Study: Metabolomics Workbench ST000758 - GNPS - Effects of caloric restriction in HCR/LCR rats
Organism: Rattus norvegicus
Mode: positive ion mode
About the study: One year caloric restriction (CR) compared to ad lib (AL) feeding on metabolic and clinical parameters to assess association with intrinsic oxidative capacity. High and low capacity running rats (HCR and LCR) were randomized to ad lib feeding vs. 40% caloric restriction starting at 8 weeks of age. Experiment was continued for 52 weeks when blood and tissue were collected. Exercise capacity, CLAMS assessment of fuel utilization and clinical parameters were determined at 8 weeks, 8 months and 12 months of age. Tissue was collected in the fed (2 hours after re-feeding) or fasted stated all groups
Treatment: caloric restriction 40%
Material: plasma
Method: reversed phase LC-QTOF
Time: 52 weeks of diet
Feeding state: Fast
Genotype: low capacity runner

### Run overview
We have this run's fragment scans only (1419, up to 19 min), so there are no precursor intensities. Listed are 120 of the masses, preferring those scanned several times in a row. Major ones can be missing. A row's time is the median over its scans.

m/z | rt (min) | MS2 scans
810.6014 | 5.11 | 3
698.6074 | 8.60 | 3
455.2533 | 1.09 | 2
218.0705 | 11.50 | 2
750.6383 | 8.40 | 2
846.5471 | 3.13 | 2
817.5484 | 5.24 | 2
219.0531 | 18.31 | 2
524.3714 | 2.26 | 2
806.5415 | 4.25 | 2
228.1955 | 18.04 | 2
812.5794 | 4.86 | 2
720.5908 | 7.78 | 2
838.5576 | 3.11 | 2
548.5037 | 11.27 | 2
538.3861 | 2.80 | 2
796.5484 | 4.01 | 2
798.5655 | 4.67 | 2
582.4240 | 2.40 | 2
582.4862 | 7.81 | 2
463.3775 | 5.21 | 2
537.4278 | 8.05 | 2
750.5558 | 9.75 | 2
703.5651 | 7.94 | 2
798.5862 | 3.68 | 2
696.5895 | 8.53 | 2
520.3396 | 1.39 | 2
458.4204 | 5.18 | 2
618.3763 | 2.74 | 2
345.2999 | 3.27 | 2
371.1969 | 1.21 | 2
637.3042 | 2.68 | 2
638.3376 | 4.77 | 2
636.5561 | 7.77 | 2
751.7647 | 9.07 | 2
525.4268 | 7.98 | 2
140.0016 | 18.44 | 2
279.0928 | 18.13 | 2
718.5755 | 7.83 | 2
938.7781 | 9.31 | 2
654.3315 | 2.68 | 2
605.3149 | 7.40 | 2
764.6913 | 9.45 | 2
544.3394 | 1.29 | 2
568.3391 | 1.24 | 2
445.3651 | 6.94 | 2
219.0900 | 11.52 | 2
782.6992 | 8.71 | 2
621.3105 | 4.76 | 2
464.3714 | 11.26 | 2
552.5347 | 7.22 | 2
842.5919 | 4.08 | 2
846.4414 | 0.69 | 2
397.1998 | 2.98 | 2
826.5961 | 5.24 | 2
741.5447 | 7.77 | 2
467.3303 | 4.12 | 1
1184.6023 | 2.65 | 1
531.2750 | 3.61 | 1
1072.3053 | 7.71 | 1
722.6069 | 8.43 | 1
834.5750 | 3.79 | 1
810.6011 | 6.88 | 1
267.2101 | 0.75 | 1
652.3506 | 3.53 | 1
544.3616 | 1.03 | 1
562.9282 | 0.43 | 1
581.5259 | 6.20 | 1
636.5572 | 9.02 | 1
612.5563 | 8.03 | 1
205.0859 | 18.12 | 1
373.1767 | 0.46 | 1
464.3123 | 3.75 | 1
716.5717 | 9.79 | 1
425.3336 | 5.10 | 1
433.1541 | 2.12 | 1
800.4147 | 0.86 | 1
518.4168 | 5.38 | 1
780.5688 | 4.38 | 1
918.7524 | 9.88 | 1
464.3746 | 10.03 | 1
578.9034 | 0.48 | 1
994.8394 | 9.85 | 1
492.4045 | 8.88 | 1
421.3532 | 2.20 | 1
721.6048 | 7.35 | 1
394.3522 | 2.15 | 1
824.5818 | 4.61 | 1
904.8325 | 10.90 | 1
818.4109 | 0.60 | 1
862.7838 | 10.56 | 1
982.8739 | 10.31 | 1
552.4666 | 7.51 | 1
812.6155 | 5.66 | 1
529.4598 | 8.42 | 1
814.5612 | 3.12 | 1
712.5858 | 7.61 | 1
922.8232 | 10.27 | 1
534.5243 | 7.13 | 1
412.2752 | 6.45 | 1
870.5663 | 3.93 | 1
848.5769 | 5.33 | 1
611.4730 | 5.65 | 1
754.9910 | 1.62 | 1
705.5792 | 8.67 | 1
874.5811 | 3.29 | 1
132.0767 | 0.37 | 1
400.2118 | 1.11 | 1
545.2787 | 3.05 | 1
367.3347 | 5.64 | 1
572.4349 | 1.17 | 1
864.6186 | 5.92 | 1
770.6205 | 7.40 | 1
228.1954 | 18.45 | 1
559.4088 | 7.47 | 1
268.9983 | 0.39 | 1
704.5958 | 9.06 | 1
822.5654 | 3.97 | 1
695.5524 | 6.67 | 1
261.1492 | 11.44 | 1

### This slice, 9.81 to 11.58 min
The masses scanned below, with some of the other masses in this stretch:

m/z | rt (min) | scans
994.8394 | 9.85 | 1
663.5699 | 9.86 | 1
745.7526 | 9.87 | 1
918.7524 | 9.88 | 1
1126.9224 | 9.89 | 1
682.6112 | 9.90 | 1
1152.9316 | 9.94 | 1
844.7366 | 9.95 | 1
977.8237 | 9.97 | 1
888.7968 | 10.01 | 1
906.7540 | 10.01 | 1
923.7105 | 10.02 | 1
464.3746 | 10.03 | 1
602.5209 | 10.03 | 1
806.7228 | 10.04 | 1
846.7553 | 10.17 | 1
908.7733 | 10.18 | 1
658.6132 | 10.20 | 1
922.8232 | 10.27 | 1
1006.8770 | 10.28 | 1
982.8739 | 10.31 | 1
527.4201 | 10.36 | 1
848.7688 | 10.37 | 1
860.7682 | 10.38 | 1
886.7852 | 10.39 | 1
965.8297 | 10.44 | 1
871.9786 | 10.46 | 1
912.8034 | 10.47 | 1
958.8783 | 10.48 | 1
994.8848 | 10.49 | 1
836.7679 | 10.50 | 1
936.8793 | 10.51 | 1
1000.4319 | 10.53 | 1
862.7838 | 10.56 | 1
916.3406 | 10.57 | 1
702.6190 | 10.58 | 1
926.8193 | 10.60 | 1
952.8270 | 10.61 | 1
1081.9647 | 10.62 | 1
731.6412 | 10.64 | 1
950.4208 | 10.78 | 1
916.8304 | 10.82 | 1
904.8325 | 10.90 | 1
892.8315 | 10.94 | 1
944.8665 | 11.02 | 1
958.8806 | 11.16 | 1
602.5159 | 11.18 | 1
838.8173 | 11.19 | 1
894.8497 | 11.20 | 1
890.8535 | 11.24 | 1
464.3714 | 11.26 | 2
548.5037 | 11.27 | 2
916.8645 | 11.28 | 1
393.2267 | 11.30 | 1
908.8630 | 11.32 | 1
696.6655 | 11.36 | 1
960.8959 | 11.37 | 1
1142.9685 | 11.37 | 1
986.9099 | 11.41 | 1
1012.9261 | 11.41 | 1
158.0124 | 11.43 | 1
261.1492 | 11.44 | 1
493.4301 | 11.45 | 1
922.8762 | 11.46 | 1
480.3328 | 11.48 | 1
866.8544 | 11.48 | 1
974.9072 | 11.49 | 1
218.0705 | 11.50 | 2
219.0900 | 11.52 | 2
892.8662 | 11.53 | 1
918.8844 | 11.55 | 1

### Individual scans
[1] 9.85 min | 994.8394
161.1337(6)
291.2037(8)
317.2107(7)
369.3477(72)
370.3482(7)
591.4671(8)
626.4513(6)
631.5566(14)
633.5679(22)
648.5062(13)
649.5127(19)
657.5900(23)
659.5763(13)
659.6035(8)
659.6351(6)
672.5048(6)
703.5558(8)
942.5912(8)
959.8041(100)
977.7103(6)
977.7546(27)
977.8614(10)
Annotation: Losses from the precursor: H2O + NH3 to 959.8041. Fragments with one fitting formula: 161.1337 C12H17+.

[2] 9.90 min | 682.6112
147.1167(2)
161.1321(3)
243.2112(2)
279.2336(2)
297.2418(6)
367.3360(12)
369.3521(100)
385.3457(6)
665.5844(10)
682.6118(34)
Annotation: Ion formula C45H80NO3+; adduct and structure open. (p = 1.00).
Peak formulas, by exact mass:
  297.2418 C18H33O3+
  367.3360 C27H43+
  369.3521 C27H45+
  385.3457 C27H45O+
  665.5844 C45H77O3+
  682.6118 precursor

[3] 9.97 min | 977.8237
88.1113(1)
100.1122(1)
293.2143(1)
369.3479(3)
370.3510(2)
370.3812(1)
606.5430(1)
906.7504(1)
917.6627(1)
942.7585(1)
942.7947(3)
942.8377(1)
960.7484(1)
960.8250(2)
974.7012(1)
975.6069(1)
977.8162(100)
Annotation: Fragments with one fitting formula: 100.1122 C6H14N+, 88.1113 C5H14N+.

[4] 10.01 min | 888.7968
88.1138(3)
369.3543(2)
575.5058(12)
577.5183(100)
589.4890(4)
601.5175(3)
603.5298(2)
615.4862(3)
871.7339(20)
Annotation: Ion C56H106NO6+, likely [M+NH4]+ of C56H102O6; structure open. (p = 0.90).
Peak formulas, by exact mass:
  575.5058 C37H67O4+
  577.5183 C37H69O4+

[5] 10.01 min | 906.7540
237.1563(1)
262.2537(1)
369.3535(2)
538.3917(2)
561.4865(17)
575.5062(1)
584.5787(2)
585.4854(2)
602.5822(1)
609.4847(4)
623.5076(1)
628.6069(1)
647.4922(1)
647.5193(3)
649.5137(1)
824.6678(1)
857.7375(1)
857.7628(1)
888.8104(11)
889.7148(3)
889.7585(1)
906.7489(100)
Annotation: Lipid: TG 55:8 (C58H96O6, [M+NH4]+). Sum composition; the individual chains are not resolved.
Peak formulas, by exact mass:
  262.2537 C18H32N+
  369.3535 C27H45+
  538.3917 C34H52NO4+
  561.4865 C36H65O4+
  575.5062 C37H67O4+
  584.5787 C40H74NO+
  585.4854 C38H65O4+
  609.4847 C40H65O4+
  623.5076 C41H67O4+
  628.6069 C42H78NO2+
  906.7489 precursor

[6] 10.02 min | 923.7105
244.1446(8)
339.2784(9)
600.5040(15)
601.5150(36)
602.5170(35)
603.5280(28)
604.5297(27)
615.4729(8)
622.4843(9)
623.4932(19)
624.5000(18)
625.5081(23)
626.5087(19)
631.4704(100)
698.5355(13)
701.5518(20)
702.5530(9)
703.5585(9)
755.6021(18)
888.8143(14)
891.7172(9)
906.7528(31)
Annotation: Ion formula probably C59H96NaO6+. Another ion of the same compound would help confirm this.

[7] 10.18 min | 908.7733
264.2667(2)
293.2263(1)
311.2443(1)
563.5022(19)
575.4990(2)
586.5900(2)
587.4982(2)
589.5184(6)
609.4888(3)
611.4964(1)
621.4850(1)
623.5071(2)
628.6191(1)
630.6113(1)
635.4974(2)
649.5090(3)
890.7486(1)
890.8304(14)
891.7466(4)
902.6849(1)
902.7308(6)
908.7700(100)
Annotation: Level 3: TG 55:7 | C58H98O6 | [M+NH4]+.
Peak formulas, by exact mass:
  293.2263 C22H29+
  563.5022 C36H67O4+
  586.5900 C40H76NO+
  589.5184 C38H69O4+
  609.4888 C40H65O4+
  621.4850 C41H65O4+
  623.5071 C41H67O4+
  649.5090 C42H67NO4+•
  891.7466 C58H99O6+
  908.7700 precursor

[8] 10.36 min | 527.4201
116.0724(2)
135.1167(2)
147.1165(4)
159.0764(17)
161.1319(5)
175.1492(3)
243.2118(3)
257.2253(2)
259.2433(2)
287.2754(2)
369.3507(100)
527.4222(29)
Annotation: Ion formula probably C33H55N2O3+. (p = 0.58).
Peak formulas, by exact mass:
  159.0764 C6H11N2O3+
  161.1319 C12H17+
  369.3507 C27H45+
  527.4222 precursor

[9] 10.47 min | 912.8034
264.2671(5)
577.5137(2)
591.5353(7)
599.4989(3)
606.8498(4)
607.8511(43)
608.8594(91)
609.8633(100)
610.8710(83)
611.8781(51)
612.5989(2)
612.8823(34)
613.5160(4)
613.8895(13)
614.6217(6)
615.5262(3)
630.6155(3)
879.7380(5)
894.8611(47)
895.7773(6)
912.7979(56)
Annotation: Ion formula probably C58H106NO6+. Much of the strong signal is not assigned to this ion.

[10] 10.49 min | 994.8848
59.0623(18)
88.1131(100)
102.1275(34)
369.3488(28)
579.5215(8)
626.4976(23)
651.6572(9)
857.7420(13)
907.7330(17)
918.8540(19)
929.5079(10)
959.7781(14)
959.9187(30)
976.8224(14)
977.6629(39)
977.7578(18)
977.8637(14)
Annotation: Losses from the precursor: NH3 to 977.8637. Fragments with one fitting formula: 102.1275 C6H16N+, 88.1131 C5H14N+.

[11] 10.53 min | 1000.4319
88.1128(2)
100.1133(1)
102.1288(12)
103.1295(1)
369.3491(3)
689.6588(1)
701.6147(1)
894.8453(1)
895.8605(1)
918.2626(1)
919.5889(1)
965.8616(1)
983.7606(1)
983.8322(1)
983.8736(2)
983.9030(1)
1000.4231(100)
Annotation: Fragments with one fitting formula: 102.1288 C6H16N+, 88.1128 C5H14N+.

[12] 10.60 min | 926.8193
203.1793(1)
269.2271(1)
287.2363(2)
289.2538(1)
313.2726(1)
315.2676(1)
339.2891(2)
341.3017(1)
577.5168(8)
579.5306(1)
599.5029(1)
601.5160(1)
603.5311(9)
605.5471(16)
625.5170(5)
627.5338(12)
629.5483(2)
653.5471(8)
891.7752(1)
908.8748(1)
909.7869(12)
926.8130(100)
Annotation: triacylglycerol; TG 56:5; C59H104O6; [M+NH4]+.
Peak formulas, by exact mass:
  203.1793 C15H23+
  269.2271 C20H29+
  287.2363 C20H31O+
  313.2726 C19H37O3+
  315.2676 C22H35O+
  339.2891 C21H39O3+
  577.5168 C37H69O4+
  599.5029 C39H67O4+
  601.5160 C39H69O4+
  625.5170 C41H69O4+
  627.5338 C41H71O4+
  629.5483 C41H73O4+
  653.5471 C43H73O4+
  909.7869 C59H105O6+
  926.8130 precursor

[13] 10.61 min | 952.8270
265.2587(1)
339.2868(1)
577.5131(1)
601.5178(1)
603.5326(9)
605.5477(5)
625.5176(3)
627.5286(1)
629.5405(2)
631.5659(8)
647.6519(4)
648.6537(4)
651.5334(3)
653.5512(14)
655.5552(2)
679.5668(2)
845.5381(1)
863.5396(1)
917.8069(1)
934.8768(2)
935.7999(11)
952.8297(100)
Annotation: Ion formula C61H110NO6+; adduct and structure open. (p = 1.00). Likely class: Glycerolipids.
Peak formulas, by exact mass:
  601.5178 C39H69O4+
  603.5326 C39H71O4+
  605.5477 C39H73O4+
  625.5176 C41H69O4+
  629.5405 C40H71NO4+•
  631.5659 C41H75O4+
  647.6519 C47H83+
  648.6537 C47H84+•
  651.5334 C43H71O4+
  653.5512 C43H73O4+
  679.5668 C45H75O4+
  952.8297 precursor

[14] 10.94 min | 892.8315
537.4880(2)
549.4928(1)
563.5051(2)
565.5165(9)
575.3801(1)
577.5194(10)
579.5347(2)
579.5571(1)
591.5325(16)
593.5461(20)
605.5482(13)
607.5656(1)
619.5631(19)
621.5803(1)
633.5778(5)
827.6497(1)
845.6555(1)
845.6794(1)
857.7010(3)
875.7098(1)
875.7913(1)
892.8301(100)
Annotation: [M+NH4]+ of TG 53:1, C56H106O6 (rule-based lipid annotation). Sum composition; the individual chains are not resolved.
Peak formulas, by exact mass:
  537.4880 C34H65O4+
  563.5051 C36H67O4+
  565.5165 C36H69O4+
  577.5194 C37H69O4+
  579.5347 C37H71O4+
  591.5325 C38H71O4+
  605.5482 C39H73O4+
  619.5631 C40H75O4+
  621.5803 C40H77O4+
  892.8301 precursor

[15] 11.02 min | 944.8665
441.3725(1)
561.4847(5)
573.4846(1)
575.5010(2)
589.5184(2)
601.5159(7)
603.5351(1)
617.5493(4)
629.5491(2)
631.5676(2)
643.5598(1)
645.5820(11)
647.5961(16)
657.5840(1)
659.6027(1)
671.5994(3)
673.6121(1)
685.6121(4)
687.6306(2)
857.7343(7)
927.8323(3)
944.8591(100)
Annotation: triacylglycerol; TG 57:3; C60H110O6; [M+NH4]+.
Peak formulas, by exact mass:
  575.5010 C37H67O4+
  589.5184 C38H69O4+
  603.5351 C39H71O4+
  617.5493 C40H73O4+
  629.5491 C41H73O4+
  631.5676 C41H75O4+
  645.5820 C42H77O4+
  647.5961 C42H79O4+
  657.5840 C43H77O4+
  659.6027 C43H79O4+
  671.5994 C44H79O4+
  673.6121 C44H81O4+
  685.6121 C45H81O4+
  687.6306 C45H83O4+
  944.8591 precursor

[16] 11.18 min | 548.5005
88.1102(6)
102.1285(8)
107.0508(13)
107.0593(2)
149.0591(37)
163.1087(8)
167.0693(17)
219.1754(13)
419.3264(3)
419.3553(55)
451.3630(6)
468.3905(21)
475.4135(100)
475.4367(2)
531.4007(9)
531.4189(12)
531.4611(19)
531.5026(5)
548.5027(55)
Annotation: Ion formula probably C35H66NO3+. A better scan would help confirm this. (p = 0.50).
Chance of each structure for C35H62O3 [M+NH4]+:
  Irganox 1076, CCCCCCCCCCCCCCCCCCOC(=O)CCc1cc(C(C)(C)C)c(O)c(C(C)(C)C)c1 0.37
  something else 0.63
Peak formulas, by exact mass:
  149.0591 C9H9O2+
  219.1754 C15H23O+
  419.3553 C27H47O3+
  475.4135 C31H55O3+
  548.5027 precursor

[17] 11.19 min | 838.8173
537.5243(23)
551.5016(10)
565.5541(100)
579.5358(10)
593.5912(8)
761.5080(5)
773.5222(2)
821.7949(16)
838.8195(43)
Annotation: Ion formula probably C53H108NO5+.
Peak formulas, by exact mass:
  537.5243 C35H69O3+
  565.5541 C37H73O3+
  593.5912 C39H77O3+
  821.7949 C53H105O5+
  838.8195 precursor

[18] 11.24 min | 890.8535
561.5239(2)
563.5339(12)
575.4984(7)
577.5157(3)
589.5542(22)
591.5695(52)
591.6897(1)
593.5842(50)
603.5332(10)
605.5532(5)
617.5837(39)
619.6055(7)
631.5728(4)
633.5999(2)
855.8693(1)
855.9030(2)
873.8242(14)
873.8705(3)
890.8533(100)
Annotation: Ion formula probably C57H112NO5+.
Peak formulas, by exact mass:
  589.5542 C39H73O3+
  591.5695 C39H75O3+
  593.5842 C39H77O3+
  605.5532 C39H73O4+
  617.5837 C41H77O3+
  619.6055 C41H79O3+
  873.8242 C57H109O5+
  890.8533 precursor

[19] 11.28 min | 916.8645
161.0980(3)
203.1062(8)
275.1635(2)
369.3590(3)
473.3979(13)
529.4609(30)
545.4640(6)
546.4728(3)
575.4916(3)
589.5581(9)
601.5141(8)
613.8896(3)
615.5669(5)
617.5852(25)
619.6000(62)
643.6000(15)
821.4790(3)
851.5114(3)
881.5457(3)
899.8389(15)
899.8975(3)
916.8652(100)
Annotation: Ion C59H114NO5+, likely [M+NH4]+ of C59H110O5; structure open. (p = 0.93). Likely class: Glycerolipids.
Peak formulas, by exact mass:
  203.1062 C13H15O2+
  473.3979 C31H53O3+
  589.5581 C39H73O3+
  617.5852 C41H77O3+
  619.6000 C41H79O3+
  643.6000 C43H79O3+
  899.8389 C59H111O5+
  916.8652 precursor

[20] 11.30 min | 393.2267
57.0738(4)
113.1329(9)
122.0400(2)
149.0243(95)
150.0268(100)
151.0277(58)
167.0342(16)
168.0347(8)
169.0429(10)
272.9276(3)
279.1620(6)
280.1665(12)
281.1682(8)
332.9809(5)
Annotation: Ion formula probably C22H33O6+. This spectrum alone may not be enough to confirm it.

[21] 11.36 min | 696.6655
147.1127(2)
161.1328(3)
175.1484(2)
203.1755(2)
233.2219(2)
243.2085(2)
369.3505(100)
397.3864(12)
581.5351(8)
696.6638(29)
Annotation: [M+NH4]+ of CE 20:1, C47H82O2 (rule-based lipid annotation).
Peak formulas, by exact mass:
  369.3505 C27H45+
  696.6638 precursor

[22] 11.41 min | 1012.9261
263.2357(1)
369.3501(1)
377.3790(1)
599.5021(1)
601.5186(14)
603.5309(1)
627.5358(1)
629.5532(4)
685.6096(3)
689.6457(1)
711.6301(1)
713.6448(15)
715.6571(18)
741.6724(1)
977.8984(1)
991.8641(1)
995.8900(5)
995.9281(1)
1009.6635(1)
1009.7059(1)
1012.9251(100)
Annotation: Ion formula C65H122NO6+; adduct and structure open. (p = 1.00).
Peak formulas, by exact mass:
  369.3501 C27H45+
  599.5021 C39H67O4+
  601.5186 C39H69O4+
  629.5532 C41H73O4+
  685.6096 C45H81O4+
  689.6457 C45H85O4+
  711.6301 C47H83O4+
  713.6448 C47H85O4+
  715.6571 C47H87O4+
  1012.9251 precursor

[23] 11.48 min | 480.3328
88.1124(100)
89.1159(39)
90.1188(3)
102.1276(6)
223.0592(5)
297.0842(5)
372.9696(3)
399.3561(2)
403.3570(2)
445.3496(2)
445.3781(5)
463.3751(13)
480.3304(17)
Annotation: Fragments with one fitting formula: 102.1276 C6H16N+, 88.1124 C5H14N+.

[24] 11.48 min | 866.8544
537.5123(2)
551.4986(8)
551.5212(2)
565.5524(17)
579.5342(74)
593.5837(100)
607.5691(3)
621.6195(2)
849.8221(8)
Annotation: Ion formula probably C55H112NO5+. A better scan would help confirm this.

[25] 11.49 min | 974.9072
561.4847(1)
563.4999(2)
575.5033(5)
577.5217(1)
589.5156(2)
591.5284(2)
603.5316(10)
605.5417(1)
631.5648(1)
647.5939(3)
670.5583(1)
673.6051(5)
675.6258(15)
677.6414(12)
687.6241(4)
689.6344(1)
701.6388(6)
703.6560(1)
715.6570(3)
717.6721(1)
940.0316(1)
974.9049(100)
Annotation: Formula only (level 4): ion C62H120NO6+; adduct uncertain.
Peak formulas, by exact mass:
  575.5033 C37H67O4+
  577.5217 C37H69O4+
  603.5316 C39H71O4+
  631.5648 C41H75O4+
  673.6051 C43H79NO4+•
  675.6258 C44H83O4+
  677.6414 C44H85O4+
  715.6570 C47H87O4+
  974.9049 precursor

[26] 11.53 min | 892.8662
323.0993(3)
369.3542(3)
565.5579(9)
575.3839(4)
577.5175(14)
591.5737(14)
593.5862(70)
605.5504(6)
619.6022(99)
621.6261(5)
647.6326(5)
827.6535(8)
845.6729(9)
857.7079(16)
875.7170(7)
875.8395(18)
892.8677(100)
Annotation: Ion formula probably C57H114NO5+.
Peak formulas, by exact mass:
  565.5579 C37H73O3+
  591.5737 C39H75O3+
  593.5862 C39H77O3+
  619.6022 C41H79O3+
  647.6326 C43H83O3+
  875.8395 C57H111O5+
  892.8677 precursor

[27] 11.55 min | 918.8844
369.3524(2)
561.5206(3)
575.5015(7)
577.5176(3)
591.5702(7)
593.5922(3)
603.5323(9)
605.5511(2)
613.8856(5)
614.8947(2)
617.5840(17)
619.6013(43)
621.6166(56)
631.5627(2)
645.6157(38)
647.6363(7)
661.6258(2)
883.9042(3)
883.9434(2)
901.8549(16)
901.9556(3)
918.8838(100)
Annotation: Ion formula probably C59H116NO5+.
Peak formulas, by exact mass:
  369.3524 C27H45+
  577.5176 C37H69O4+
  591.5702 C39H75O3+
  617.5840 C41H77O3+
  619.6013 C41H79O3+
  621.6166 C41H81O3+
  645.6157 C43H81O3+
  647.6363 C43H83O3+
  901.8549 C59H113O5+
  918.8838 precursor

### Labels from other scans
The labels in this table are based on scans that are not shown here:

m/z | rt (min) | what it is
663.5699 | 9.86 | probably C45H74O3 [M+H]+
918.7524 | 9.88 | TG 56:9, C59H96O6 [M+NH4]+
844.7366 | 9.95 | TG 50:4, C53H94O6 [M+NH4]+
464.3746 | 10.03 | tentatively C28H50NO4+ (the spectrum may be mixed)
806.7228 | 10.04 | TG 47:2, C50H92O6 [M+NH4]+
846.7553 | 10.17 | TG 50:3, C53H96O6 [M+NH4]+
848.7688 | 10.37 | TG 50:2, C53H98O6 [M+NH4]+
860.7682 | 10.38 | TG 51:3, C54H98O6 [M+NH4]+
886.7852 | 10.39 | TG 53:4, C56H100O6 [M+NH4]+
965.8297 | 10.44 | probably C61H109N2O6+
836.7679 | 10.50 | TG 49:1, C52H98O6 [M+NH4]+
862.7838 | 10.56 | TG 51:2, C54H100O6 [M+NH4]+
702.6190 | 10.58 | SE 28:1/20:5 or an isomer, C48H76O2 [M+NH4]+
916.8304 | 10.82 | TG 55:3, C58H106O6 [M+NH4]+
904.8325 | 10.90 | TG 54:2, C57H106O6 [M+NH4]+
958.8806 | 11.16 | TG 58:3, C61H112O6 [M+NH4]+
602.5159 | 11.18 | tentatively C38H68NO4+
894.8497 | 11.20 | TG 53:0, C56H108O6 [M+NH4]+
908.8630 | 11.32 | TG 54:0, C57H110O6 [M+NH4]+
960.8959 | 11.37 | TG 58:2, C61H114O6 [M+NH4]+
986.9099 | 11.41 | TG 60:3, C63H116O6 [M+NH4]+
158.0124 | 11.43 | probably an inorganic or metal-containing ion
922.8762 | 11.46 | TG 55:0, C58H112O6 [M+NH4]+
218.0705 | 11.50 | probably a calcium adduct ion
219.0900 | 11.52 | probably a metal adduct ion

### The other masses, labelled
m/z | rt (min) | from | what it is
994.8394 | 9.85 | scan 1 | unknown
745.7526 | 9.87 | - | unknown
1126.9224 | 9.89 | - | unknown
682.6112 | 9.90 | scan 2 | C45H80NO3+
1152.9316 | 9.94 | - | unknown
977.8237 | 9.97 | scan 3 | unknown
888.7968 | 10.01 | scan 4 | probably C56H102O6 [M+NH4]+
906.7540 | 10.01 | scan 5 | TG 55:8, C58H96O6 [M+NH4]+
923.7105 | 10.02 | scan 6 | tentatively C59H96NaO6+
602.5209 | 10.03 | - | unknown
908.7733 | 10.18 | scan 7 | TG 55:7, C58H98O6 [M+NH4]+
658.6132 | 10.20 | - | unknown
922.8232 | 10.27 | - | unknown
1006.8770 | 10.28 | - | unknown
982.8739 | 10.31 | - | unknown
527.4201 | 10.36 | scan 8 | tentatively C33H55N2O3+
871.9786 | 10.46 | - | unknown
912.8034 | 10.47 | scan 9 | tentatively C58H106NO6+ (the spectrum may be mixed)
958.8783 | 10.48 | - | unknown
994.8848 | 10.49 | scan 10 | unknown
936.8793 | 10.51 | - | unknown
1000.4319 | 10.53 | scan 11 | unknown
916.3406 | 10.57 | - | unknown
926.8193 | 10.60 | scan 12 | TG 56:5, C59H104O6 [M+NH4]+
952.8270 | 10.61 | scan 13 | C61H110NO6+
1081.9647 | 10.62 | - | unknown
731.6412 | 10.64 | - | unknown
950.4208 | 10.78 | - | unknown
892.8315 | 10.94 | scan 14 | TG 53:1, C56H106O6 [M+NH4]+
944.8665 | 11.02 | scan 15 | TG 57:3, C60H110O6 [M+NH4]+
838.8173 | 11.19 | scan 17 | tentatively C53H108NO5+
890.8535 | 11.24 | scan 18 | tentatively C57H112NO5+
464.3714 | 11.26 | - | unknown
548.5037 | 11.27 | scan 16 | tentatively C35H66NO3+
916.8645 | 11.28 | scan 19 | probably C59H110O5 [M+NH4]+
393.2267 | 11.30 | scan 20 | tentatively C22H33O6+
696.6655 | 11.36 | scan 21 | CE 20:1, C47H82O2 [M+NH4]+
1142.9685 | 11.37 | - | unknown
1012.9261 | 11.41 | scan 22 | C65H122NO6+
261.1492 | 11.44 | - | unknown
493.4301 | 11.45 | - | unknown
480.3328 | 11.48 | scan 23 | unknown
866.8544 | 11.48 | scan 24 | tentatively C55H112NO5+
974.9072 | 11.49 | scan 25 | C62H120NO6+
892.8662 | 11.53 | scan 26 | tentatively C57H114NO5+
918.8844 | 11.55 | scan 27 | tentatively C59H116NO5+